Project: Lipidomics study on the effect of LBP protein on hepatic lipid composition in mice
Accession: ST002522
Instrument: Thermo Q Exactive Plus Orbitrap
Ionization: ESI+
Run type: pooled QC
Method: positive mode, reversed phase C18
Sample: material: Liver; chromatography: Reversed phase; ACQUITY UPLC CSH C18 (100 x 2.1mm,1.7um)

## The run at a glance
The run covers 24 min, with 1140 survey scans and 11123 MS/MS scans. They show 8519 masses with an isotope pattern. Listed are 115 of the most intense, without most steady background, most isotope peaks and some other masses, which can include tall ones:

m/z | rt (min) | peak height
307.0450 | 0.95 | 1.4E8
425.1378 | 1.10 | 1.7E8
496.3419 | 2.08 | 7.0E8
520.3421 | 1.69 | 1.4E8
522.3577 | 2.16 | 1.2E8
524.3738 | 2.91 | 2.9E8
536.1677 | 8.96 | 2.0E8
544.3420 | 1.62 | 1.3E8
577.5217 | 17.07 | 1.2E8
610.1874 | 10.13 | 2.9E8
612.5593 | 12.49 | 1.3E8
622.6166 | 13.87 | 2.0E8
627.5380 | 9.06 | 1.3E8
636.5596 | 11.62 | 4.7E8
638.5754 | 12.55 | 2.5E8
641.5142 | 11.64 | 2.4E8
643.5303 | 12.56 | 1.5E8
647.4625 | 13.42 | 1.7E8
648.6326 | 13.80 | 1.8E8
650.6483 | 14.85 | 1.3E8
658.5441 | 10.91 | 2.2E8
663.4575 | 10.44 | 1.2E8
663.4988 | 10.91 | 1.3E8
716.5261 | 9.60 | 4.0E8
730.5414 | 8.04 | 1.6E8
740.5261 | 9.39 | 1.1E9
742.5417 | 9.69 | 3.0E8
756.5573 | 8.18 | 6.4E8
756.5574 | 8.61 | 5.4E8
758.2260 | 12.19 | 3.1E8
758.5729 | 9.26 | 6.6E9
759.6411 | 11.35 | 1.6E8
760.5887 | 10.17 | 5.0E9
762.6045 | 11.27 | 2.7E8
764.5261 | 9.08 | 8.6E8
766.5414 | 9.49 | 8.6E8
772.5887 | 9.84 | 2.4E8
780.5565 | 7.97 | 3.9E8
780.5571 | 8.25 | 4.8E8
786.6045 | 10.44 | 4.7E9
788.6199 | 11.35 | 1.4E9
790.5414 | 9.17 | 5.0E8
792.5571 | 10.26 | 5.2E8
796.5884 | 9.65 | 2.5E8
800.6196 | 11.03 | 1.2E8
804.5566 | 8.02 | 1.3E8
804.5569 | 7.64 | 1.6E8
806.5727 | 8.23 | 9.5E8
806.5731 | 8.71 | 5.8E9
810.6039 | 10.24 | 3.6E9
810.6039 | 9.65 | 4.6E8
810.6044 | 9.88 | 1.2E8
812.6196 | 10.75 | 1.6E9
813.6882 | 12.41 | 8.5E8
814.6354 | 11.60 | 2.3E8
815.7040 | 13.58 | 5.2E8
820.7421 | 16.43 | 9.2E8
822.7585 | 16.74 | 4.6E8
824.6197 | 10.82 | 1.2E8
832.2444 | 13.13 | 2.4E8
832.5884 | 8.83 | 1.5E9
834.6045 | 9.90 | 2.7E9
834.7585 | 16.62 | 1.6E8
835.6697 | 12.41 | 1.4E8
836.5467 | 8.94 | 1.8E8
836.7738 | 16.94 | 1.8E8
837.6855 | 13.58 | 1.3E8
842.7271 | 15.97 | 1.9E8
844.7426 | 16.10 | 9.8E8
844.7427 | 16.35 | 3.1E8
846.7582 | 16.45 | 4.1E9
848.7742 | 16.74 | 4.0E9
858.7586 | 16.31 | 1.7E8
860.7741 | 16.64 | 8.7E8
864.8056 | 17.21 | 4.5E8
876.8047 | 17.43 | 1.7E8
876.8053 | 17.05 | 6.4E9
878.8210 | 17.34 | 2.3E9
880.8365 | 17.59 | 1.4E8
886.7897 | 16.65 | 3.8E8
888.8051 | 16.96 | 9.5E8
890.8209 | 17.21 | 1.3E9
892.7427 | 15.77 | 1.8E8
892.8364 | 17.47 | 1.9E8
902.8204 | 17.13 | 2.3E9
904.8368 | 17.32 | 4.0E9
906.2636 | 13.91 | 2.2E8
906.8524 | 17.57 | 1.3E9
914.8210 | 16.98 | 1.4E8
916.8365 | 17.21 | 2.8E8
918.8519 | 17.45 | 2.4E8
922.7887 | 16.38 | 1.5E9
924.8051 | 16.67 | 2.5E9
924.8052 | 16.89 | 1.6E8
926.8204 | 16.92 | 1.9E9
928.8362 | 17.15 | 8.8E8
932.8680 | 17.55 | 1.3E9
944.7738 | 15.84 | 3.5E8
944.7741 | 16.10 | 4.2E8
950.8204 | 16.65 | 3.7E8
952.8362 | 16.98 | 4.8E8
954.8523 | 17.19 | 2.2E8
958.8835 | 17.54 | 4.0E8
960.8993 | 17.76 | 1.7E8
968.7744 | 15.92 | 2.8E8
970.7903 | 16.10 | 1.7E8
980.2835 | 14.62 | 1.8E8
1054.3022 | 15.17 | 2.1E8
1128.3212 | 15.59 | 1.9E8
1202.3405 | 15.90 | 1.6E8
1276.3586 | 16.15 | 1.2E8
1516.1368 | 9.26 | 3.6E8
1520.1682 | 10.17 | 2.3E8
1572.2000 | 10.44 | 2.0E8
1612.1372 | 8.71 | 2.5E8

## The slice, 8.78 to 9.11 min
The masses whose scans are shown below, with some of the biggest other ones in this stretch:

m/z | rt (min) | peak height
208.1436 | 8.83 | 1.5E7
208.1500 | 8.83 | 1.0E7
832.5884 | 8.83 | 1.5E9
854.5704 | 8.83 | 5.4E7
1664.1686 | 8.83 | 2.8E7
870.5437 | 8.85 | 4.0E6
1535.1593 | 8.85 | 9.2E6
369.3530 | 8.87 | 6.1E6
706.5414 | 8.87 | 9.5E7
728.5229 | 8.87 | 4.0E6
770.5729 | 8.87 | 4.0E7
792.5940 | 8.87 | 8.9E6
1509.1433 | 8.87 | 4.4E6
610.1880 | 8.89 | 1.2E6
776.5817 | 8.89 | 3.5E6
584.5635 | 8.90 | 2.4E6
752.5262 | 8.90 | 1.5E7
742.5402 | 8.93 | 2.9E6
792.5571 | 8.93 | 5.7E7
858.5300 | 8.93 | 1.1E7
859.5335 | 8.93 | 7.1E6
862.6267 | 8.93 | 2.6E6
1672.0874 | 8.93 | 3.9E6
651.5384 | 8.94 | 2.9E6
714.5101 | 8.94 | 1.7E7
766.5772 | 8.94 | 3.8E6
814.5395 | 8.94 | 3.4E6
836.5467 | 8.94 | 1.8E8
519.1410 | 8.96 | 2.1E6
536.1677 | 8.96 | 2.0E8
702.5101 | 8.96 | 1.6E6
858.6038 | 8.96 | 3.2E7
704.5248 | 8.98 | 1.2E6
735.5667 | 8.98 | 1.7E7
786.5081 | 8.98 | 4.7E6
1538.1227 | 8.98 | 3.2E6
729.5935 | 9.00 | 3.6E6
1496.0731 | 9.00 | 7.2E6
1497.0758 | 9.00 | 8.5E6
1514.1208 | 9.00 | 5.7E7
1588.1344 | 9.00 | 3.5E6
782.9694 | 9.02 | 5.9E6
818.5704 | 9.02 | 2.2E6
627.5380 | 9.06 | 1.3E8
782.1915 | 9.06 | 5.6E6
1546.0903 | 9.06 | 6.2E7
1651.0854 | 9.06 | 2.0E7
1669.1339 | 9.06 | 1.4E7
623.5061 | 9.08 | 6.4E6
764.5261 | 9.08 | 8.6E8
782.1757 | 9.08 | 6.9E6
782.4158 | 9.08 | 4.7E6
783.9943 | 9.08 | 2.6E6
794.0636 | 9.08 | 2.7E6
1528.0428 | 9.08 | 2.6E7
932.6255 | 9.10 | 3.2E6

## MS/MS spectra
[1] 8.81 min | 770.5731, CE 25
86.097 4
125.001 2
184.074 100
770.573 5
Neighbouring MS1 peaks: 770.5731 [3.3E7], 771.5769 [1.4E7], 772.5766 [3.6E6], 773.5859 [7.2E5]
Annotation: Composition C43H81NO8P+; not identified further. Confidence 0.99. Class: Glycerophospholipids.
Peak assignments: 770.573: precursor; 184.074: C5H15NO4P+

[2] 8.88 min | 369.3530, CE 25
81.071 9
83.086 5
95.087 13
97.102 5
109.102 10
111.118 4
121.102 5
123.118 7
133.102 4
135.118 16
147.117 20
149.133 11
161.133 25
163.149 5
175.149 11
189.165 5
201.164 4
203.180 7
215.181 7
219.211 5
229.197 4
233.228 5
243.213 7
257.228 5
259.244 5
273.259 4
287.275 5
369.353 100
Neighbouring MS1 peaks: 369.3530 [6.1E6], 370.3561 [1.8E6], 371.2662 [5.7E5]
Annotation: Composition C27H45+; not identified further. Confidence 1.00.
Peak assignments: 369.353: precursor; 287.275: C21H35+ (loss of C6H10); 259.244: C19H31+ (loss of C8H14); 257.228: C19H29+ (loss of C8H16); 243.213: C18H27+ (loss of C9H18); 233.228: C17H29+ (loss of C10H16); 229.197: C17H25+ (loss of C10H20); 215.181: C16H23+ (loss of C11H22); 189.165: C14H21+ (loss of C13H24); 175.149: C13H19+ (loss of C14H26); 163.149: C12H19+; 161.133: C12H17+; 149.133: C11H17+; 147.117: C11H15+; 135.118: C10H15+; 133.102: C10H13+; 123.118: C9H15+; 121.102: C9H13+; 111.118: C8H15+; 109.102: C8H13+; 97.102: C7H13+; 95.087: C7H11+; 83.086: C6H11+; 81.071: C6H9+

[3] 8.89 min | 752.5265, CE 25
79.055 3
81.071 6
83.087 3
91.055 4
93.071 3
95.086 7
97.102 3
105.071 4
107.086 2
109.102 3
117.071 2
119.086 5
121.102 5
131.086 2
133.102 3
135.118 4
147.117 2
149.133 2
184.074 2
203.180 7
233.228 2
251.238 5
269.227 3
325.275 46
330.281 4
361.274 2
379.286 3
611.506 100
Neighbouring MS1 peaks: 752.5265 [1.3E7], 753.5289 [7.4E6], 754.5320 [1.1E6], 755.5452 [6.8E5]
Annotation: phosphatidylethanolamine; PE 37:5; C42H74NO8P; [M+H]+.
Peak assignments: 203.180: C15H23+; 121.102: C9H13+; 119.086: C9H11+; 95.086: C7H11+; 91.055: C7H7+; 81.071: C6H9+

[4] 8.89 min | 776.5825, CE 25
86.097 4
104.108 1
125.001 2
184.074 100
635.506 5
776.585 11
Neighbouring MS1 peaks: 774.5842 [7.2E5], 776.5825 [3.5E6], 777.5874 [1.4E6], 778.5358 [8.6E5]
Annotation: Composition C42H83NO9P+; not identified further. Confidence 0.92.
Peak assignments: 776.585: precursor; 635.506: C35H72O7P+ (loss of C7H11NO2); 184.074: C5H15NO4P+; 86.097: C5H12N+

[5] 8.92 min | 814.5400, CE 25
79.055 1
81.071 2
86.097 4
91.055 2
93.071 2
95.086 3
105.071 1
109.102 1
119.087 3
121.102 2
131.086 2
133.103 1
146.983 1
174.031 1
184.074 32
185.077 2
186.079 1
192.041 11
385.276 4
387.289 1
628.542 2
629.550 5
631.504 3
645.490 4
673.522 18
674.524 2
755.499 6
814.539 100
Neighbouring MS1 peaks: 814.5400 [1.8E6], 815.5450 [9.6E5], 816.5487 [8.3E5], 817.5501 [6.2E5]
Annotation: Appears at about the same time as scan 1, and the two masses fit one molecule, C43H80NO8P, as [M+H]+ there and [M+2Na-H]+ here. Going by this scan only: Composition C45H78NNaO8P+; not identified further. Confidence 0.95.
Peak assignments: 814.539: precursor; 673.522: C43H70NaO4+ (loss of C2H8NO4P); 192.041: C4H12NNaO4P+; 146.983: C2H5NaO4P+; 131.086: C10H11+; 121.102: C9H13+; 119.087: C9H11+; 95.086: C7H11+; 93.071: C7H9+; 91.055: C7H7+; 86.097: C5H12N+; 81.071: C6H9+

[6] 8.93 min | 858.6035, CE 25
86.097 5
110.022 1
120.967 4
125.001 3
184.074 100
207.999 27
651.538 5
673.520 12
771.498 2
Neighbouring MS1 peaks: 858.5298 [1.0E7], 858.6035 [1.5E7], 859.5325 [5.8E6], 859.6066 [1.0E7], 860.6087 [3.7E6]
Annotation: Fragments are those of a phosphatidylcholine. Mass fits PC 42:8, C50H84NO8P, as [M+H]+. Only the total of carbons and double bonds is known.
Peak assignments: 184.074: C5H15NO4P+; 86.097: C5H12N+

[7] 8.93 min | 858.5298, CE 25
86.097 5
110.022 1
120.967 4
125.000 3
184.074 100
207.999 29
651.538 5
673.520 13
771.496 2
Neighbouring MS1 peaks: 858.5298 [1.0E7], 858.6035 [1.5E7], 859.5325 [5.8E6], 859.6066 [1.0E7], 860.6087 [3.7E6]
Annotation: Composition C46H78NNaO10P+; not identified further. Confidence 0.94.
Peak assignments: 207.999: C3H8NNaO6P+; 86.097: C5H12N+

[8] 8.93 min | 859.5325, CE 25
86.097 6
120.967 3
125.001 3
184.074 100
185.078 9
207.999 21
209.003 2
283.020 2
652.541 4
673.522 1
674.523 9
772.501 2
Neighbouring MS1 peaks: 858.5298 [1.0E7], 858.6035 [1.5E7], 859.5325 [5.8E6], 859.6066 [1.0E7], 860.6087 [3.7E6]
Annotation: Composition C46H78NNaO10P+; not identified further. Confidence 0.92. Class: Glycerophospholipids. What was isolated is the M+1 isotope of that ion. The spectrum may be mixed.

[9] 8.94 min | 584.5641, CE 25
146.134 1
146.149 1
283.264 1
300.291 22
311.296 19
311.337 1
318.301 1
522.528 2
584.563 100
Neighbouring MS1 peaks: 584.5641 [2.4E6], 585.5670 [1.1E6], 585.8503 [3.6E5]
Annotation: Best ion formula, uncertain: C36H74NO4+. This scan alone may not settle the call.

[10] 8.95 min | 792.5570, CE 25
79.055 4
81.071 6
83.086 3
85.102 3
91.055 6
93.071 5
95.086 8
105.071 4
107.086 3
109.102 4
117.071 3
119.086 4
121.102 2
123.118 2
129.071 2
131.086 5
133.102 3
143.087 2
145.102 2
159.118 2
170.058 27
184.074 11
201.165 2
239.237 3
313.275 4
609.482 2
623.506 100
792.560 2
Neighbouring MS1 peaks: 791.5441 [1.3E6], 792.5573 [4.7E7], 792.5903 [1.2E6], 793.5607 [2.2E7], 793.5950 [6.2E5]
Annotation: Comes out with scan 1, and together they fit one molecule, C43H80NO8P, as [M+H]+ there and [M+Na]+ here. Without that clue: [M+H]+ of C45H78NO8P; a weak lead is PE-NMe2(22:6(4Z,7Z,10Z,13Z,16Z,19Z)/16:0), CCC=CCC=CCC=CCC=CCC=CCC=CCCC(=O)OCC(COP(=O)(O)OCCN(C)C)OC(=O)CCCCCCCCCCCCCCC or something close to it. Confidence 0.53. Class: Glycerophospholipids.
Peak assignments: 792.560: precursor; 184.074: C5H15NO4P+; 170.058: C4H13NO4P+; 131.086: C10H11+; 109.102: C8H13+; 95.086: C7H11+; 93.071: C7H9+; 91.055: C7H7+; 81.071: C6H9+
Ranked candidates for C45H78NO8P [M+H]+: PE-NMe2(22:6(4Z,7Z,10Z,13Z,16Z,19Z)/16:0), CCC=CCC=CCC=CCC=CCC=CCC=CCCC(=O)OCC(COP(=O)(O)OCCN(C)C)OC(=O)CCCCCCCCCCCCCCC (0.27); PE-NMe2(16:0/22:6(4Z,7Z,10Z,13Z,16Z,19Z)), CCC=CCC=CCC=CCC=CCC=CCC=CCCC(=O)OC(COC(=O)CCCCCCCCCCCCCCC)COP(=O)(O)OCCN(C)C (0.21); PE-NMe2(18:3(9Z,12Z,15Z)/20:3(5Z,8Z,11Z)), CCC=CCC=CCC=CCCCCCCCC(=O)OCC(COP(=O)(O)OCCN(C)C)OC(=O)CCCC=CCC=CCC=CCCCCCCCC (0.05); PE-NMe2(20:3(8Z,11Z,14Z)/18:3(9Z,12Z,15Z)), CCC=CCC=CCC=CCCCCCCCC(=O)OC(COC(=O)CCCCCCC=CCC=CCC=CCCCCC)COP(=O)(O)OCCN(C)C (0.05); none of these (0.42)

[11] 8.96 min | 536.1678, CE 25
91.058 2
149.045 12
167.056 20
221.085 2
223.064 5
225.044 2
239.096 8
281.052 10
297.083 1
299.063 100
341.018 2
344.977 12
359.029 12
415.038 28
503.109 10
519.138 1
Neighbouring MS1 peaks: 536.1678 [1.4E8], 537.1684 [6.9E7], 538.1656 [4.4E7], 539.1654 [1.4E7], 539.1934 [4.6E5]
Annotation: Reads as siloxane background ion. Confidence 0.95.

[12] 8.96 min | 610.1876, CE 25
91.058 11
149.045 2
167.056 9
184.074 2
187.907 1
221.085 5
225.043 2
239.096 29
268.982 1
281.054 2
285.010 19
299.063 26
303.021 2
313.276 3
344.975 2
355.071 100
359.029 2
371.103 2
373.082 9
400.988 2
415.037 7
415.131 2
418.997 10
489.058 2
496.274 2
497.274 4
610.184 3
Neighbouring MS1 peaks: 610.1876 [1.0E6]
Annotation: Reads as siloxane background ion. Confidence 0.95.

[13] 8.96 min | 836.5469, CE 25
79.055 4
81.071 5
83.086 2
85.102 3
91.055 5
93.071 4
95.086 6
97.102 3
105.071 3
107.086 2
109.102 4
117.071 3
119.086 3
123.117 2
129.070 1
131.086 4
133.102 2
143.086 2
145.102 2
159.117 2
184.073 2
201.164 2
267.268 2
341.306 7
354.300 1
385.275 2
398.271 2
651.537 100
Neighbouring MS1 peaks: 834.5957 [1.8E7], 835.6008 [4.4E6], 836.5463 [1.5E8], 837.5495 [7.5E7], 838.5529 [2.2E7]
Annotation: Comes out with scan 7, and together they fit one molecule, C46H78NO10P, as [M+Na]+ there and [M+H]+ here. Level 3: PS 40:6 | C46H78NO10P | [M+H]+. Only the total of carbons and double bonds is known.
Peak assignments: 131.086: C10H11+; 95.086: C7H11+; 93.071: C7H9+; 91.055: C7H7+; 81.071: C6H9+

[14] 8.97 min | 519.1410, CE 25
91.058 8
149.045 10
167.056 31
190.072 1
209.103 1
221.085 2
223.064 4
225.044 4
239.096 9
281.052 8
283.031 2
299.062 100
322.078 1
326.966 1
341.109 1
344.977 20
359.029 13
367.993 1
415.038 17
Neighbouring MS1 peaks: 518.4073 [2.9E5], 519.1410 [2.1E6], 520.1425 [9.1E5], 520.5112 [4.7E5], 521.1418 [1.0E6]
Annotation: Reads as siloxane background ion. Confidence 0.95.

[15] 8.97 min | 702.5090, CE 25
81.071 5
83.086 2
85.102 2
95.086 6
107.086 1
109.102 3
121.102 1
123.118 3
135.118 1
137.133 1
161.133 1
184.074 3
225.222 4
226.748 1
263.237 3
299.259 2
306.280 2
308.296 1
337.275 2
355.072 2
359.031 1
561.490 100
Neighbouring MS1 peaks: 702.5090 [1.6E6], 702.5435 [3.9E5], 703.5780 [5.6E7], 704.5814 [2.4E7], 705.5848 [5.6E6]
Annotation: Lipid: PE 33:2 (C38H72NO8P, [M+H]+).
Peak assignments: 95.086: C7H11+; 81.071: C6H9+

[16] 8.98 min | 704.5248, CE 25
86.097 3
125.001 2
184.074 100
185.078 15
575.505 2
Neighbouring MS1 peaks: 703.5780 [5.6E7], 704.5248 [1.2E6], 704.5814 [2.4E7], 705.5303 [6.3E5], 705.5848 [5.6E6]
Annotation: C38H75NO8P+; most likely C38H74NO8P as [M+H]+. No structure assigned. Confidence 0.96.
Peak assignments: 184.074: C5H15NO4P+

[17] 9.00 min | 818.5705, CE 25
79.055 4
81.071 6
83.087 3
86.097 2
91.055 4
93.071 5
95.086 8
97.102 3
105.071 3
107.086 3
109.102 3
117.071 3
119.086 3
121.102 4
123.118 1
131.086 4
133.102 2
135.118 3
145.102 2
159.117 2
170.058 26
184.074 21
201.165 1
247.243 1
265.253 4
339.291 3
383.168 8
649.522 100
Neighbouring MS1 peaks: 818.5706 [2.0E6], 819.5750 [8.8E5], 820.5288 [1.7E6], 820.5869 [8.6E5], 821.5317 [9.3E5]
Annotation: Best ion formula, uncertain: C45H82NNaO8P+.
Peak assignments: 121.102: C9H13+; 95.086: C7H11+; 93.071: C7H9+; 91.055: C7H7+; 81.071: C6H9+; 79.055: C6H7+

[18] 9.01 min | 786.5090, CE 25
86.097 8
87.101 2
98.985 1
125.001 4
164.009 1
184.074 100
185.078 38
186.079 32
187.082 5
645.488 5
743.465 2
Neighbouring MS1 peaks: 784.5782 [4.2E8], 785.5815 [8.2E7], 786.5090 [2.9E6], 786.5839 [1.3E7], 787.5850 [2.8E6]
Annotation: Composition C43H74NNaO8P+; not identified further. This scan alone may not settle the call. Confidence 0.94. The spectrum may be mixed.
Peak assignments: 86.097: C5H12N+

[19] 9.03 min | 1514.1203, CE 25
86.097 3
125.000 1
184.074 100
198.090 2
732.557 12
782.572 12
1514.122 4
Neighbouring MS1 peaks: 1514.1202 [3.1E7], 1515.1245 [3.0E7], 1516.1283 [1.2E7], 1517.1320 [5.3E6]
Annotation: Probably PC 33:1, C41H80NO8P, as [2M+Na]+. Another ion of the same compound would help confirm this. Confidence 0.80.

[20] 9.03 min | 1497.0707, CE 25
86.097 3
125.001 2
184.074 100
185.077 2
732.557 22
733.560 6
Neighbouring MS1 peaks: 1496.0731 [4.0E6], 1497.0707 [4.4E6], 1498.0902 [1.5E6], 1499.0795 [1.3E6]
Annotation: [2M+NH4]+ of PE 36:4, C41H74NO8P. Another ion of the same compound would help confirm this. Confidence 0.92.

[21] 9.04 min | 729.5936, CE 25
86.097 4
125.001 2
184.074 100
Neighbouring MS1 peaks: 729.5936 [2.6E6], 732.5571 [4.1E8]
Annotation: [M+H]+ of SM 36:2;O2, C41H81N2O6P. Confidence 0.97.
Peak assignments: 184.074: C5H15NO4P+; 86.097: C5H12N+

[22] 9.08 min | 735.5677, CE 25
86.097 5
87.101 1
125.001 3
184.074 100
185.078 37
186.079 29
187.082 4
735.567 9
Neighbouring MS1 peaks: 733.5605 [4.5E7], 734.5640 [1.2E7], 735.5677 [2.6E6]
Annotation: Ranked ion formulas (unconfirmed): C39H80N2O8P+, score 0.32.

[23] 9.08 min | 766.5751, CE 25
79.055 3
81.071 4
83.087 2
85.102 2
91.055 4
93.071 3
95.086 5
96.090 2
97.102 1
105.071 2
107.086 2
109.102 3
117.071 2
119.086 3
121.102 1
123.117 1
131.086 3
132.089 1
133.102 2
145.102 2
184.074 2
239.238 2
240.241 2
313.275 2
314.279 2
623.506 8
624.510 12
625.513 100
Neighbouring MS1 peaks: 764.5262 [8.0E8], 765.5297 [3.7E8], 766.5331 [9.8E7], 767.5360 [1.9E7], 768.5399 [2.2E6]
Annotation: Best ion formula, uncertain: C44H81NO7P+. Confidence 0.82. The spectrum may be mixed.
Peak assignments: 625.513: C40H67NO4+•; 95.086: C7H11+; 81.071: C6H9+

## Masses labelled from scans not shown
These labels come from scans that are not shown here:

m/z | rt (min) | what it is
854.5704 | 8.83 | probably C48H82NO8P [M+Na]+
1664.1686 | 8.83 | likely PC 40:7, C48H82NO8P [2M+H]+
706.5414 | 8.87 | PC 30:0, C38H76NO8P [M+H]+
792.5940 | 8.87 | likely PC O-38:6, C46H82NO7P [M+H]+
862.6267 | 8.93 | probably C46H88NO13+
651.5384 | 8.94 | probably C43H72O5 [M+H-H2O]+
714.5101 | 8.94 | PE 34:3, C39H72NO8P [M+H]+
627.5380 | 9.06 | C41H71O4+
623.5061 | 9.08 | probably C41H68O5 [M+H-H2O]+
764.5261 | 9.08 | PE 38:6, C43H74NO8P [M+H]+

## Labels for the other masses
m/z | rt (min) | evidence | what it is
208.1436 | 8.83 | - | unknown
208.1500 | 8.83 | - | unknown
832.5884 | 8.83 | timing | probably [M+H]+ of the molecule that gives 1664.1686 (likely PC 40:7)
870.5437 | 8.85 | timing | probably [M+K]+ of the molecule that gives 854.5704 (C48H82NO8P)
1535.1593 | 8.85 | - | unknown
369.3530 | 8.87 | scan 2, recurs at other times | C27H45+ (perhaps background, or a peak's tail)
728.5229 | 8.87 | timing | probably [M+Na]+ of the molecule that gives 706.5414 (PC 30:0)
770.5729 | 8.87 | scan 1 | C43H81NO8P+
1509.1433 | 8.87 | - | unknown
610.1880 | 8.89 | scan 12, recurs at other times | probably a siloxane background ion (perhaps background, or a peak's tail)
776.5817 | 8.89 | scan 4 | C42H83NO9P+
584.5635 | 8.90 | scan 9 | tentatively C36H74NO4+
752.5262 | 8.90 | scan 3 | PE 37:5, C42H74NO8P [M+H]+
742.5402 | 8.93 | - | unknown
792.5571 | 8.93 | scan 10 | tentatively PE-NMe2(22:6(4Z,7Z,10Z,13Z,16Z,19Z)/16:0) or an isomer, C45H78NO8P [M+H]+
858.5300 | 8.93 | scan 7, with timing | probably [M+Na]+ of the molecule that gives 836.5467 (PS 40:6)
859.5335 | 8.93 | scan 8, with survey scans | probably an isotope peak of 858.5300
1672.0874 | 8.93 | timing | probably [2M+H]+ of the molecule that gives 836.5467 (PS 40:6)
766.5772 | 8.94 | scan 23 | tentatively C44H81NO7P+ (the spectrum may be mixed)
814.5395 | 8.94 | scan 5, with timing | probably [M+Na]+ of the molecule that gives 792.5571 (tentatively PE-NMe2(22:6(4Z,7Z,10Z,13Z,16Z,19Z)/16:0) or an isomer)
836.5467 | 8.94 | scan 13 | PS 40:6, C46H78NO10P [M+H]+
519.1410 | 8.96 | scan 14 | probably a siloxane background ion
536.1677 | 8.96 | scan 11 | probably a siloxane background ion
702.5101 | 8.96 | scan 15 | PE 33:2, C38H72NO8P [M+H]+
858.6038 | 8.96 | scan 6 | PC 42:8, C50H84NO8P [M+H]+
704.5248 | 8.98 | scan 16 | probably C38H74NO8P [M+H]+
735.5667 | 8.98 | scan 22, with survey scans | probably an isotope peak of 732.5571
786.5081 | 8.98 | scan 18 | probably C43H74NNaO8P+ (the spectrum may be mixed)
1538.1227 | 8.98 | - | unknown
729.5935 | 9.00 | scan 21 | SM 36:2;O2, C41H81N2O6P [M+H]+
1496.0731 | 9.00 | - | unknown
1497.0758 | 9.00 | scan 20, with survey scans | probably an isotope peak of 1496.0731, and not the ion that its scan alone suggests
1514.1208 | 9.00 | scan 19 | likely PC 33:1, C41H80NO8P [2M+Na]+
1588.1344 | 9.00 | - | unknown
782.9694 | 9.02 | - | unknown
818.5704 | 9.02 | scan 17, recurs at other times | tentatively C45H82NNaO8P+ (perhaps background, or a peak's tail)
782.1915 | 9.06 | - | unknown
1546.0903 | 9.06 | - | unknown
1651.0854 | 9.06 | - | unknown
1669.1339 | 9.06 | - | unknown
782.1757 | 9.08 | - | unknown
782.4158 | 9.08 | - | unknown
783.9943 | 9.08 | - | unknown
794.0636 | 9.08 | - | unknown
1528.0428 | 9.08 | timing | probably [2M+H]+ of the molecule that gives 764.5261 (PE 38:6)
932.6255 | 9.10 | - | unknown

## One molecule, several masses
- At 8.83 min, 2 masses probably come from one molecule, likely PC 40:7 (C48H82NO8P): 1664.1686 [2M+H]+ and 832.5884 [M+H]+.
- At 8.83 min, 2 masses probably come from one molecule, C48H82NO8P: 854.5704 [M+Na]+ and 870.5437 [M+K]+.
- At 8.87 min, 2 masses probably come from one molecule, PC 30:0 (C38H76NO8P): 706.5414 [M+H]+ and 728.5229 [M+Na]+.
- At 8.93 min, 2 masses probably come from one molecule, tentatively PE-NMe2(22:6(4Z,7Z,10Z,13Z,16Z,19Z)/16:0) or an isomer (C45H78NO8P): 792.5571 [M+H]+ and 814.5395 [M+Na]+.
- At 8.94 min, 3 masses probably come from one molecule, PS 40:6 (C46H78NO10P): 836.5467 [M+H]+, 858.5300 [M+Na]+ and 1672.0874 [2M+H]+.
- At 9.08 min, 2 masses probably come from one molecule, PE 38:6 (C43H74NO8P): 764.5261 [M+H]+ and 1528.0428 [2M+H]+.